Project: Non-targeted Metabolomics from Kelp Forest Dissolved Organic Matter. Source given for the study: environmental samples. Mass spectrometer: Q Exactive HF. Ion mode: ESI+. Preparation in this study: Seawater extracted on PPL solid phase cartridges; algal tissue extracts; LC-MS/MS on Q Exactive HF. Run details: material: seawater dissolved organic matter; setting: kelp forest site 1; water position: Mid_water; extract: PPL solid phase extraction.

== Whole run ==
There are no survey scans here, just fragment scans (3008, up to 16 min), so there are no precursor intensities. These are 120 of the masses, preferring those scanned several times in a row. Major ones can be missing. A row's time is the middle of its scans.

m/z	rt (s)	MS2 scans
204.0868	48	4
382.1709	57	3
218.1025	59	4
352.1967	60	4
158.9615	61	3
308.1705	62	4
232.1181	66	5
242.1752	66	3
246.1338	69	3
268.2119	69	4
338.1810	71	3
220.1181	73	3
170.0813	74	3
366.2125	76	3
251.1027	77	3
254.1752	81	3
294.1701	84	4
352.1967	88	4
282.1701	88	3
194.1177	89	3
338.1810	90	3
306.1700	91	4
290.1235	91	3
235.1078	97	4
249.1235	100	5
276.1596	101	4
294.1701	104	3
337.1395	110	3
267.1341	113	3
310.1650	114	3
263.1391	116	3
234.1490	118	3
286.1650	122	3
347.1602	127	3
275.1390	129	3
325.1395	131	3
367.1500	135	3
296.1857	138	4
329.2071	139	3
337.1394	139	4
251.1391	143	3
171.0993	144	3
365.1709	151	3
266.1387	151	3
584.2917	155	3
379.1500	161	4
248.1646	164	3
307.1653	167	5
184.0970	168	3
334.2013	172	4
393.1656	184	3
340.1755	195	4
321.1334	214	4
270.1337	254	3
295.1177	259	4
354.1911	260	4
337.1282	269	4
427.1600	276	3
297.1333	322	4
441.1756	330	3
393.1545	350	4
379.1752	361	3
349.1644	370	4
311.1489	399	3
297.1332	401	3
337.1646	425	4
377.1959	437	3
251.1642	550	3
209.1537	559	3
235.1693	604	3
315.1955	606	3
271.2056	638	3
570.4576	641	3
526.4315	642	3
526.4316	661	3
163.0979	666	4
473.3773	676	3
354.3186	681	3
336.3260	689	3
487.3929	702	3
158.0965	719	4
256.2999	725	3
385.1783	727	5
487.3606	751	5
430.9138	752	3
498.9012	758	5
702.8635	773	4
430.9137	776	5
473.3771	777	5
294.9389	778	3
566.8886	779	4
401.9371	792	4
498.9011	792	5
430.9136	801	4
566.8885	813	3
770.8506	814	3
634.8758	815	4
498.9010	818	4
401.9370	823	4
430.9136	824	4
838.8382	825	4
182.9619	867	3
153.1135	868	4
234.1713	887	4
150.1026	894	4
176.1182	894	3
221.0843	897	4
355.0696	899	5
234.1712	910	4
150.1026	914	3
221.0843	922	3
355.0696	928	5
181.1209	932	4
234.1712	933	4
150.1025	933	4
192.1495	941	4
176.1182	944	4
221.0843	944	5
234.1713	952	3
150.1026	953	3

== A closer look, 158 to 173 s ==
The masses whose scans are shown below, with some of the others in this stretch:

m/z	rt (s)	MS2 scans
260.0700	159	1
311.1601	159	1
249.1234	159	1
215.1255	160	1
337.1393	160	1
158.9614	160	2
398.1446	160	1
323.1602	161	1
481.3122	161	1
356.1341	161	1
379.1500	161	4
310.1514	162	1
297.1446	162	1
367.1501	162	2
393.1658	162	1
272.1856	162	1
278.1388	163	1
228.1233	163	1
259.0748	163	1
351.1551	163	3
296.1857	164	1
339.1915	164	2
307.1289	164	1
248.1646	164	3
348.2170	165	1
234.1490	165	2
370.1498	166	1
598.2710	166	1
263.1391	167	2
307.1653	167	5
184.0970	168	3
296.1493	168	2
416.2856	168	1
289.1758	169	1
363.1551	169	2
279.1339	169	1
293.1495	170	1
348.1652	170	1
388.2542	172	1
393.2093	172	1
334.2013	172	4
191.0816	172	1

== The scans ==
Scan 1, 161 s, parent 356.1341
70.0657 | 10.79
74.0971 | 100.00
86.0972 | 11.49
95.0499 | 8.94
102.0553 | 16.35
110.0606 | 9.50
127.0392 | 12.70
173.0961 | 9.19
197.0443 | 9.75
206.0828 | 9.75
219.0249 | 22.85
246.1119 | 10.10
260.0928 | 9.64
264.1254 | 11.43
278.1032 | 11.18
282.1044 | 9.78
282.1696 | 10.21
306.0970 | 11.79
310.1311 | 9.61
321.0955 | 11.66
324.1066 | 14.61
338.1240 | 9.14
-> Best ion formula, uncertain: C16H22NO8+.
Peaks:
  338.1240: C16H20NO7+ (loss of H2O)
  306.0970: C15H16NO6+
  278.1032: C14H16NO5+ (loss of C2H6O3)
  260.0928: C14H14NO4+
  197.0443: C9H9O5+
  173.0961: C12H13O+
  127.0392: C6H7O3+
  110.0606: C6H8NO+
  102.0553: C4H8NO2+
  95.0499: C6H7O+
  86.0972: C5H12N+
  74.0971: C4H12N+
  70.0657: C4H8N+

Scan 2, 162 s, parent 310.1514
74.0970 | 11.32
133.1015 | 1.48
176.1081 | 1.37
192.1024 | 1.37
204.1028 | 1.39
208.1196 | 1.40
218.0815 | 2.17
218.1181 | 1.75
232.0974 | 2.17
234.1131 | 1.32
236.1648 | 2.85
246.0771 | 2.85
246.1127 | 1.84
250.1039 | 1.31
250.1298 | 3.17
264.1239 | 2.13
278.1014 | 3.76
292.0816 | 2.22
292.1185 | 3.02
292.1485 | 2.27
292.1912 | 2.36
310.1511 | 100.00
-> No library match. Formula: undetermined. Losses from the precursor: C2H4O2 to 250.1298. Low-mass fragments fit 133.1015 C10H13+, 74.0970 C4H12N+.

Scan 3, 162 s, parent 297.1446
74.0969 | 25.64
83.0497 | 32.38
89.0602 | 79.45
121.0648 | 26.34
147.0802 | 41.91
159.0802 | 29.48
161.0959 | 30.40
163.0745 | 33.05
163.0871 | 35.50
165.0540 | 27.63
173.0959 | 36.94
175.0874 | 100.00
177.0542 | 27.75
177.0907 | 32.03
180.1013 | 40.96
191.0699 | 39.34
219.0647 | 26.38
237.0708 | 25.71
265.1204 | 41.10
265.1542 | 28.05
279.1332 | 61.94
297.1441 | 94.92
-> Best ion formula, uncertain: C14H21N2O5+.
Peaks:
  297.1441: C14H21N2O5+ precursor
  219.0647: C12H11O4+
  191.0699: C11H11O3+
  180.1013: C10H14NO2+
  177.0542: C10H9O3+
  175.0874: C10H11N2O+
  173.0959: C12H13O+
  165.0540: C9H9O3+
  163.0871: C9H11N2O+
  161.0959: C11H13O+
  159.0802: C11H11O+
  147.0802: C10H11O+
  121.0648: C8H9O+
  89.0602: C4H9O2+
  83.0497: C5H7O+
  74.0969: C4H12N+

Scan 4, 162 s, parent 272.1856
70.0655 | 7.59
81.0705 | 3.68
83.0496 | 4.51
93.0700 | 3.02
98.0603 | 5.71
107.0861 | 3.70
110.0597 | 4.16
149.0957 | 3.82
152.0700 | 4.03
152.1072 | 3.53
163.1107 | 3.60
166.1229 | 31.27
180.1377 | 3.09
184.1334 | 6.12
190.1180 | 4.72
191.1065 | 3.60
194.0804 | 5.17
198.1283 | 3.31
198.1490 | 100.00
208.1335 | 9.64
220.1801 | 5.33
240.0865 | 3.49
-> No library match. Candidate ion formulas, none certain: C14H26NO4+ 0.64. If right, neutral C14H25NO4, [M+H]+. Assuming C14H26NO4+: assigned ions: 208.1335 C12H18NO2+, 198.1490 C11H20NO2+, 184.1334 C10H18NO2+, 166.1229 C10H16NO+, 110.0597 C6H8NO+, 98.0603 C5H8NO+, 83.0496 C5H7O+, 70.0655 C4H8N+.

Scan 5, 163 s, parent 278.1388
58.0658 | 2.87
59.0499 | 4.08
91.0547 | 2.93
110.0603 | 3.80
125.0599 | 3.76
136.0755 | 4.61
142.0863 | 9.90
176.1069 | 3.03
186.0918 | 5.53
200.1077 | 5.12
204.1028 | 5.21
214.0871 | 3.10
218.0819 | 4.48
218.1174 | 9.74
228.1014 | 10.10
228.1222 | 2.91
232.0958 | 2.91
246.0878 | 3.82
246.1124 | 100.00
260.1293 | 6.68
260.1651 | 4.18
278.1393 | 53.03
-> Composition C15H20NO4+; not identified further.
Peaks:
  278.1393: C15H20NO4+ precursor
  260.1293: C15H18NO3+ (loss of H2O)
  246.1124: C14H16NO3+ (loss of CH4O)
  228.1014: C14H14NO2+
  218.1174: C13H16NO2+ (loss of C2H4O2)
  218.0819: C12H12NO3+ (loss of C3H8O)
  204.1028: C12H14NO2+ (loss of C3H6O2)
  200.1077: C13H14NO+ (loss of C2H6O3)
  186.0918: C12H12NO+ (loss of C3H8O3)
  142.0863: C7H12NO2+
  136.0755: C8H10NO+
  59.0499: C3H7O+

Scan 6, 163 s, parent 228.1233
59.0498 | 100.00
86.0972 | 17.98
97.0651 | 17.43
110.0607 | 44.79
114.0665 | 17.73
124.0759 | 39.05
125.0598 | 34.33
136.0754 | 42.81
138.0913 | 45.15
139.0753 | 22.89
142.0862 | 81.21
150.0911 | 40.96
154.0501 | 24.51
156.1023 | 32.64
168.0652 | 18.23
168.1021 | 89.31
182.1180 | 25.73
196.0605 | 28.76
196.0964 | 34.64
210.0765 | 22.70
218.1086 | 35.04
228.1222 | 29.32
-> Ion C11H18NO4+, likely [M+H]+ of C11H17NO4; structure open.
Peaks:
  228.1222: C11H18NO4+ precursor
  196.0964: C10H14NO3+ (loss of CH4O)
  182.1180: C10H16NO2+ (loss of CH2O2)
  168.1021: C9H14NO2+ (loss of C2H4O2)
  168.0652: C8H10NO3+ (loss of C3H8O)
  156.1023: C8H14NO2+ (loss of C3H4O2)
  154.0501: C7H8NO3+ (loss of C4H10O)
  150.0911: C9H12NO+ (loss of C2H6O3)
  142.0862: C7H12NO2+ (loss of C4H6O2)
  139.0753: C8H11O2+ (loss of C3H7NO2)
  138.0913: C8H12NO+ (loss of C3H6O3)
  136.0754: C8H10NO+ (loss of C3H8O3)
  125.0598: C7H9O2+
  124.0759: C7H10NO+
  110.0607: C6H8NO+
  97.0651: C6H9O+
  86.0972: C5H12N+
  59.0498: C3H7O+

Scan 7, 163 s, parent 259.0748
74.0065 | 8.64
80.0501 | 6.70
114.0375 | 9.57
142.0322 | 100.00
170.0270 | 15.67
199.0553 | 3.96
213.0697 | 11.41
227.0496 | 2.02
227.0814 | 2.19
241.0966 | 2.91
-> Ion C10H15N2O4S+, likely [M+H]+ of C10H14N2O4S; structure open. Likely class: Carboxylic acids and derivatives.
Peaks:
  213.0697: C9H13N2O2S+ (loss of CH2O2)
  170.0270: C7H8NO2S+ (loss of C3H7NO2)
  142.0322: C6H8NOS+
  114.0375: C5H8NS+
  80.0501: C5H6N+
  74.0065: C2H4NS+

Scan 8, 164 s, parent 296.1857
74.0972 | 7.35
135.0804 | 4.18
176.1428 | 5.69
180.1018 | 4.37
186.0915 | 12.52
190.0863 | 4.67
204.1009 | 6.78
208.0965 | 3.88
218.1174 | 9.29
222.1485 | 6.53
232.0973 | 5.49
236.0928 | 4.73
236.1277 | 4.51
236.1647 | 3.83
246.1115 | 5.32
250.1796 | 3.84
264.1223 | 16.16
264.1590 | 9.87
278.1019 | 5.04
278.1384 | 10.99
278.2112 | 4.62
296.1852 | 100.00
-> Best ion formula, uncertain: C16H26NO4+.

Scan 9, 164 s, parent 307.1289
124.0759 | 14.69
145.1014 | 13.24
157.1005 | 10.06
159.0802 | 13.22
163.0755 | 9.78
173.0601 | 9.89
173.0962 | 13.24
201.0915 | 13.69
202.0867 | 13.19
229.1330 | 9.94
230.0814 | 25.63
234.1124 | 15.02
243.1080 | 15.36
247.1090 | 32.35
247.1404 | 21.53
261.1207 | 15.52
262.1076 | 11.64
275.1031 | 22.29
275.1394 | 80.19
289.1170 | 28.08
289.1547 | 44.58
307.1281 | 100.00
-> Ion C15H19N2O5+, likely [M+H]+ of C15H18N2O5; structure open. This scan alone may not settle the call.
Peaks:
  307.1281: C15H19N2O5+ precursor
  275.1031: C14H15N2O4+ (loss of CH4O)
  262.1076: C14H16NO4+ (loss of CH3NO)
  247.1090: C13H15N2O3+ (loss of C2H4O2)
  234.1124: C13H16NO3+ (loss of C2H3NO2)
  230.0814: C13H12NO3+ (loss of C2H7NO2)
  229.1330: C14H17N2O+ (loss of CH2O4)
  202.0867: C12H12NO2+
  201.0915: C13H13O2+
  173.0962: C12H13O+
  173.0601: C11H9O2+
  163.0755: C10H11O2+
  159.0802: C11H11O+
  157.1005: C12H13+
  145.1014: C11H13+
  124.0759: C7H10NO+
Possible structures for C15H18N2O5 [M+H]+ (probability):
  0.05 CC(CC(=O)O)NC(Cc1c[nH]c2ccc(O)cc12)C(=O)O (in silico)
  0.04 O=C(O)CCC(NCCc1c[nH]c2ccc(O)cc12)C(=O)O (in silico)
  0.04 CCC(NC(Cc1c[nH]c2ccc(O)cc12)C(=O)O)C(=O)O
  0.03 CC(O)C(NC(Cc1c[nH]c2ccccc12)C(=O)O)C(=O)O
  0.84 something else

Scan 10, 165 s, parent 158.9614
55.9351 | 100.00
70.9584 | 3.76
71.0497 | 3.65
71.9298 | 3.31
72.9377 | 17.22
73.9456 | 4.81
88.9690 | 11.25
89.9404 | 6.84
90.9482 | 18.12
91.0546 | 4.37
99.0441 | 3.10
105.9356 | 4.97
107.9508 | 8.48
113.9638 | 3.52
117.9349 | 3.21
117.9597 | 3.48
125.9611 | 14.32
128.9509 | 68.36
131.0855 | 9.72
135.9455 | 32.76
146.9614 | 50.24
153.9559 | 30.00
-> Reads as salt cluster ion.

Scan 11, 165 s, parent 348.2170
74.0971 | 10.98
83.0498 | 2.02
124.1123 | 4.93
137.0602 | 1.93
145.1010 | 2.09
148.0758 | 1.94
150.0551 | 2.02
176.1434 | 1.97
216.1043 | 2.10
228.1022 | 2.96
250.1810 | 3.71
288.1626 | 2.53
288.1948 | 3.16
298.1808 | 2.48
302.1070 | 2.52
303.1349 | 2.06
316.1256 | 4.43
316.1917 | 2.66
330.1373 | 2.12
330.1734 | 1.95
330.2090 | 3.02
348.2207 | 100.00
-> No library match. Formula: undetermined. Losses from the precursor: CH4O to 316.1917. Low-mass fragments fit 137.0602 C8H9O2+, 124.1123 C8H14N+.

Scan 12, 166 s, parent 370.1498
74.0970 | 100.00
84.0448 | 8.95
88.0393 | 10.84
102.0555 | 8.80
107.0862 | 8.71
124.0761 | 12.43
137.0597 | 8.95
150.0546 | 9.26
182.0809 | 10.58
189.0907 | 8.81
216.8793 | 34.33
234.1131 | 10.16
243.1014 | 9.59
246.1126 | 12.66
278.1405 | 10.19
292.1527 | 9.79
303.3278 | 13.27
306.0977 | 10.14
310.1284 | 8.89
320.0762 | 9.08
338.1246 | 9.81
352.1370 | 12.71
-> Best ion formula, uncertain: C17H24NO8+.
Peaks:
  338.1246: C16H20NO7+ (loss of CH4O)
  310.1284: C15H20NO6+ (loss of C2H4O2)
  306.0977: C15H16NO6+
  246.1126: C14H16NO3+
  243.1014: C15H15O3+
  234.1131: C13H16NO3+
  189.0907: C12H13O2+
  182.0809: C9H12NO3+
  150.0546: C8H8NO2+
  137.0597: C8H9O2+
  124.0761: C7H10NO+
  107.0862: C8H11+
  102.0555: C4H8NO2+
  88.0393: C3H6NO2+
  84.0448: C4H6NO+
  74.0970: C4H12N+

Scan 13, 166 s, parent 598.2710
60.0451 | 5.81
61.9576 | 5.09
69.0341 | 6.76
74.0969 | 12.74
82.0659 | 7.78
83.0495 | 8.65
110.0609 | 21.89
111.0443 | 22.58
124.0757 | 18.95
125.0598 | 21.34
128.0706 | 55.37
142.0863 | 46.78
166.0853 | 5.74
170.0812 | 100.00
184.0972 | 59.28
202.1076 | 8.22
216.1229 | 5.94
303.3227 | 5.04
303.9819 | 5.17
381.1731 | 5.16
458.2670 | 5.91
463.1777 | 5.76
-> Best ion formula, uncertain: C25H44NO15+.
Peaks:
  216.1229: C10H18NO4+
  202.1076: C9H16NO4+
  184.0972: C9H14NO3+
  170.0812: C8H12NO3+
  142.0863: C7H12NO2+
  128.0706: C6H10NO2+
  125.0598: C7H9O2+
  124.0757: C7H10NO+
  111.0443: C6H7O2+
  110.0609: C6H8NO+
  83.0495: C5H7O+
  82.0659: C5H8N+
  74.0969: C4H12N+
  69.0341: C4H5O+
  60.0451: C2H6NO+

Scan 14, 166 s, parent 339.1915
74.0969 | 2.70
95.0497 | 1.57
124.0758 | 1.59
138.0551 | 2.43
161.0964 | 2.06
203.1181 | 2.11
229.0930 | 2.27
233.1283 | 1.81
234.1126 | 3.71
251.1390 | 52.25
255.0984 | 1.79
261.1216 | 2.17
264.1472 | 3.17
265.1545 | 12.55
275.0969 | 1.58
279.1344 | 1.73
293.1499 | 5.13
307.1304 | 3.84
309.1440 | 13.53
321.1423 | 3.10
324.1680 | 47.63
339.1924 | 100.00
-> Best ion formula, uncertain: C17H27N2O5+.
Peaks:
  339.1924: C17H27N2O5+ precursor
  324.1680: C16H24N2O5+•
  293.1499: C15H21N2O4+ (loss of C2H6O)
  265.1545: C14H21N2O3+ (loss of C3H6O2)
  251.1390: C13H19N2O3+ (loss of C4H8O2)
  234.1126: C13H16NO3+
  203.1181: C12H15N2O+
  138.0551: C7H8NO2+
  74.0969: C4H12N+

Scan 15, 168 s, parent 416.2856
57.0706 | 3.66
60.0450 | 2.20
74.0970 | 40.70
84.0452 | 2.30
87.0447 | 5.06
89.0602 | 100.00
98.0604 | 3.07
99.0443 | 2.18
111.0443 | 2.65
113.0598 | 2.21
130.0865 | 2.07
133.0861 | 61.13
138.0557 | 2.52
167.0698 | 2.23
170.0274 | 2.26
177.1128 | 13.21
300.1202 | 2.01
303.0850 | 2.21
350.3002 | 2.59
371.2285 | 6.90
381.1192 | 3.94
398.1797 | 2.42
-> Best ion formula, uncertain: C18H42NO9+.
Peaks:
  371.2285: C16H35O9+ (loss of C2H7N)
  177.1128: C8H17O4+
  133.0861: C6H13O3+
  89.0602: C4H9O2+
  87.0447: C4H7O2+

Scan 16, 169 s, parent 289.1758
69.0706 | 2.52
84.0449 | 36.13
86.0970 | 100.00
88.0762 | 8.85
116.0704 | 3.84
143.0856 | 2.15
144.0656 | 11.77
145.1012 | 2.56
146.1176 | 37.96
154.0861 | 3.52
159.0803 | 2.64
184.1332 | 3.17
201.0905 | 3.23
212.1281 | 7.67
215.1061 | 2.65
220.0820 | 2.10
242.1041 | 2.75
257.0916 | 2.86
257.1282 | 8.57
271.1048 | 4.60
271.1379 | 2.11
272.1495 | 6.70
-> Ion C13H25N2O5+, likely [M+H]+ of C13H24N2O5; structure open. Likely class: Carboxylic acids and derivatives.
Peaks:
  272.1495: C13H22NO5+ (loss of NH3)
  212.1281: C11H18NO3+ (loss of C2H7NO2)
  146.1176: C7H16NO2+
  144.0656: C6H10NO3+
  88.0762: C4H10NO+
  86.0970: C5H12N+
  84.0449: C4H6NO+
Possible structures for C13H24N2O5 [M+H]+ (probability):
  0.13 COC(=O)C(N)CCC(=O)NC(CC(C)C)C(=O)OC (in silico)
  0.87 something else

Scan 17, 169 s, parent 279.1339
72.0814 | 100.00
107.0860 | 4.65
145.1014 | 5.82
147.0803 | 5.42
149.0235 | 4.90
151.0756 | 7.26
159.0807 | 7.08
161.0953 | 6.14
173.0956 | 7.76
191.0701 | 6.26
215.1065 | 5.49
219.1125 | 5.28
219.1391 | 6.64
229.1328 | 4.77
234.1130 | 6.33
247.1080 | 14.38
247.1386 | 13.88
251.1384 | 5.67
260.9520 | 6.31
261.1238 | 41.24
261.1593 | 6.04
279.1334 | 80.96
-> Best ion formula, uncertain: C14H19N2O4+. This scan alone may not settle the call.
Peaks:
  279.1334: C14H19N2O4+ precursor
  261.1238: C14H17N2O3+ (loss of H2O)
  247.1080: C13H15N2O3+ (loss of CH4O)
  234.1130: C13H16NO3+ (loss of CH3NO)
  219.1125: C12H15N2O2+ (loss of C2H4O2)
  191.0701: C11H11O3+ (loss of C3H8N2O)
  173.0956: C12H13O+
  159.0807: C11H11O+
  151.0756: C9H11O2+
  149.0235: C8H5O3+
  147.0803: C10H11O+
  145.1014: C11H13+
  107.0860: C8H11+
  72.0814: C4H10N+

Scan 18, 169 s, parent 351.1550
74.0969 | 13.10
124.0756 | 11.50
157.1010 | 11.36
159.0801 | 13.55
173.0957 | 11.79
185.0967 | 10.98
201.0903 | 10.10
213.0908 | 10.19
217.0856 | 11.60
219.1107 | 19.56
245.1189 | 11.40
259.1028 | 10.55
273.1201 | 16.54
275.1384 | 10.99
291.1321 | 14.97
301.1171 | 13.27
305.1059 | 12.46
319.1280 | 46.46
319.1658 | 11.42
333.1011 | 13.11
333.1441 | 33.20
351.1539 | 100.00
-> Best ion formula, uncertain: C17H23N2O6+.

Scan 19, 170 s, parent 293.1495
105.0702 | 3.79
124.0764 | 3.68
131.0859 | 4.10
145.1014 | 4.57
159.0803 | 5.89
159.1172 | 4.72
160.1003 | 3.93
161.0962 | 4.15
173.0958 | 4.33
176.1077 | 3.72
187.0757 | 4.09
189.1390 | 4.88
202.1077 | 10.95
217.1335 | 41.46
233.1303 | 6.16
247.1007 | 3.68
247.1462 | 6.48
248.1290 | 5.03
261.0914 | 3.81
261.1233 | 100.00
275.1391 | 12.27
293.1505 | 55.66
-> Composition C15H21N2O4+; not identified further.
Peaks:
  293.1505: C15H21N2O4+ precursor
  275.1391: C15H19N2O3+ (loss of H2O)
  261.1233: C14H17N2O3+ (loss of CH4O)
  248.1290: C14H18NO3+ (loss of CH3NO)
  217.1335: C13H17N2O+ (loss of C2H4O3)
  202.1077: C9H16NO4+ (loss of C6H5N)
  189.1390: C12H17N2+
  187.0757: C12H11O2+
  173.0958: C12H13O+
  161.0962: C11H13O+
  159.1172: C12H15+
  159.0803: C11H11O+
  145.1014: C11H13+
  131.0859: C10H11+

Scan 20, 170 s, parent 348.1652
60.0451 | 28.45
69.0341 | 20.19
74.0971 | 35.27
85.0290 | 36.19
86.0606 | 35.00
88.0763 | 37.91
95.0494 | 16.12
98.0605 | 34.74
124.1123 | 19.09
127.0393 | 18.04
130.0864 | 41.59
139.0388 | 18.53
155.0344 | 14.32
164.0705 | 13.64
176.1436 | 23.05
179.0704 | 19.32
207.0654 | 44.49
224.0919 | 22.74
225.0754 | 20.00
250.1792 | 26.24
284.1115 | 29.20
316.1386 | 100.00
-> Best ion formula, uncertain: C15H26NO8+.
Peaks:
  179.0704: C10H11O3+
  176.1436: C12H18N+
  164.0705: C9H10NO2+
  155.0344: C7H7O4+
  139.0388: C7H7O3+
  130.0864: C6H12NO2+
  127.0393: C6H7O3+
  124.1123: C8H14N+
  98.0605: C5H8NO+
  95.0494: C6H7O+
  88.0763: C4H10NO+
  86.0606: C4H8NO+
  85.0290: C4H5O2+
  74.0971: C4H12N+
  69.0341: C4H5O+
  60.0451: C2H6NO+

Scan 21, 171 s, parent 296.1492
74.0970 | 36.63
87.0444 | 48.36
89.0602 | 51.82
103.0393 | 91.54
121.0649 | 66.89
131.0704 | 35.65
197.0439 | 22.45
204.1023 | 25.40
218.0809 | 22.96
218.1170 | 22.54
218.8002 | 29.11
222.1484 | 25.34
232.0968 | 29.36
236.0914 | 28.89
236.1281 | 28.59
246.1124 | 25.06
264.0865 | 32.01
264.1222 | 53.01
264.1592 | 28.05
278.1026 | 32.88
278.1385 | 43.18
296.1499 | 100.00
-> Ion C15H22NO5+, likely [M+H]+ of C15H21NO5; structure open. This scan alone may not settle the call.
Peaks:
  296.1499: C15H22NO5+ precursor
  278.1385: C15H20NO4+ (loss of H2O)
  246.1124: C14H16NO3+
  236.1281: C13H18NO3+ (loss of C2H4O2)
  236.0914: C12H14NO4+ (loss of C3H8O)
  232.0968: C13H14NO3+
  222.1484: C13H20NO2+ (loss of C2H2O3)
  218.1170: C13H16NO2+ (loss of C2H6O3)
  218.0809: C12H12NO3+
  204.1023: C12H14NO2+ (loss of C3H8O3)
  197.0439: C9H9O5+ (loss of C6H13N)
  131.0704: C6H11O3+
  121.0649: C8H9O+
  103.0393: C4H7O3+
  89.0602: C4H9O2+
  87.0444: C4H7O2+
  74.0970: C4H12N+

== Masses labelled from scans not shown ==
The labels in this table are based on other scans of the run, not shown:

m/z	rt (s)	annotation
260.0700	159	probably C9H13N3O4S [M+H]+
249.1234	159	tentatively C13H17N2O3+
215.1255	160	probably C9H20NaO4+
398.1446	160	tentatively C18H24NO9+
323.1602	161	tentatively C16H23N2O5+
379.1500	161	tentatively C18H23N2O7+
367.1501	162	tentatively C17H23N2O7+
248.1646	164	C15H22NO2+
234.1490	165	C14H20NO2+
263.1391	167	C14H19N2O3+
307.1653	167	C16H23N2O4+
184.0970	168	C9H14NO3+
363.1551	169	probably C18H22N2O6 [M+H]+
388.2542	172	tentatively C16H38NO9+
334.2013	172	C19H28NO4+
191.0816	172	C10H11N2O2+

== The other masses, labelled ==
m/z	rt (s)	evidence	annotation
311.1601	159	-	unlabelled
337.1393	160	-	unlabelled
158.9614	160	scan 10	probably a salt cluster ion
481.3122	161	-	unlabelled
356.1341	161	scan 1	tentatively C16H22NO8+
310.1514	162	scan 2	unlabelled
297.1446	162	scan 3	tentatively C14H21N2O5+
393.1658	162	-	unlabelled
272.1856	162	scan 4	unlabelled
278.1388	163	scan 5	C15H20NO4+
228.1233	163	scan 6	probably C11H17NO4 [M+H]+
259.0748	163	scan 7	probably C10H14N2O4S [M+H]+
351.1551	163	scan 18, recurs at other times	tentatively C17H23N2O6+ (perhaps background, or a peak's tail)
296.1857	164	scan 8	tentatively C16H26NO4+
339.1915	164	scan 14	tentatively C17H27N2O5+
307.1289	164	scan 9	probably C15H18N2O5 [M+H]+
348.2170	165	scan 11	unlabelled
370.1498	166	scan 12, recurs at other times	tentatively C17H24NO8+ (perhaps background, or a peak's tail)
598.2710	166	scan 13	tentatively C25H44NO15+
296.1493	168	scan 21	probably C15H21NO5 [M+H]+
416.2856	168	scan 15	tentatively C18H42NO9+, in a PEG-type series, so probably a contaminant
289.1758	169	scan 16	probably C13H24N2O5 [M+H]+
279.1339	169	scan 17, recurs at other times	tentatively C14H19N2O4+ (perhaps background, or a peak's tail)
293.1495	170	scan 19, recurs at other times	C15H21N2O4+ (perhaps background, or a peak's tail)
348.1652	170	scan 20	tentatively C15H26NO8+
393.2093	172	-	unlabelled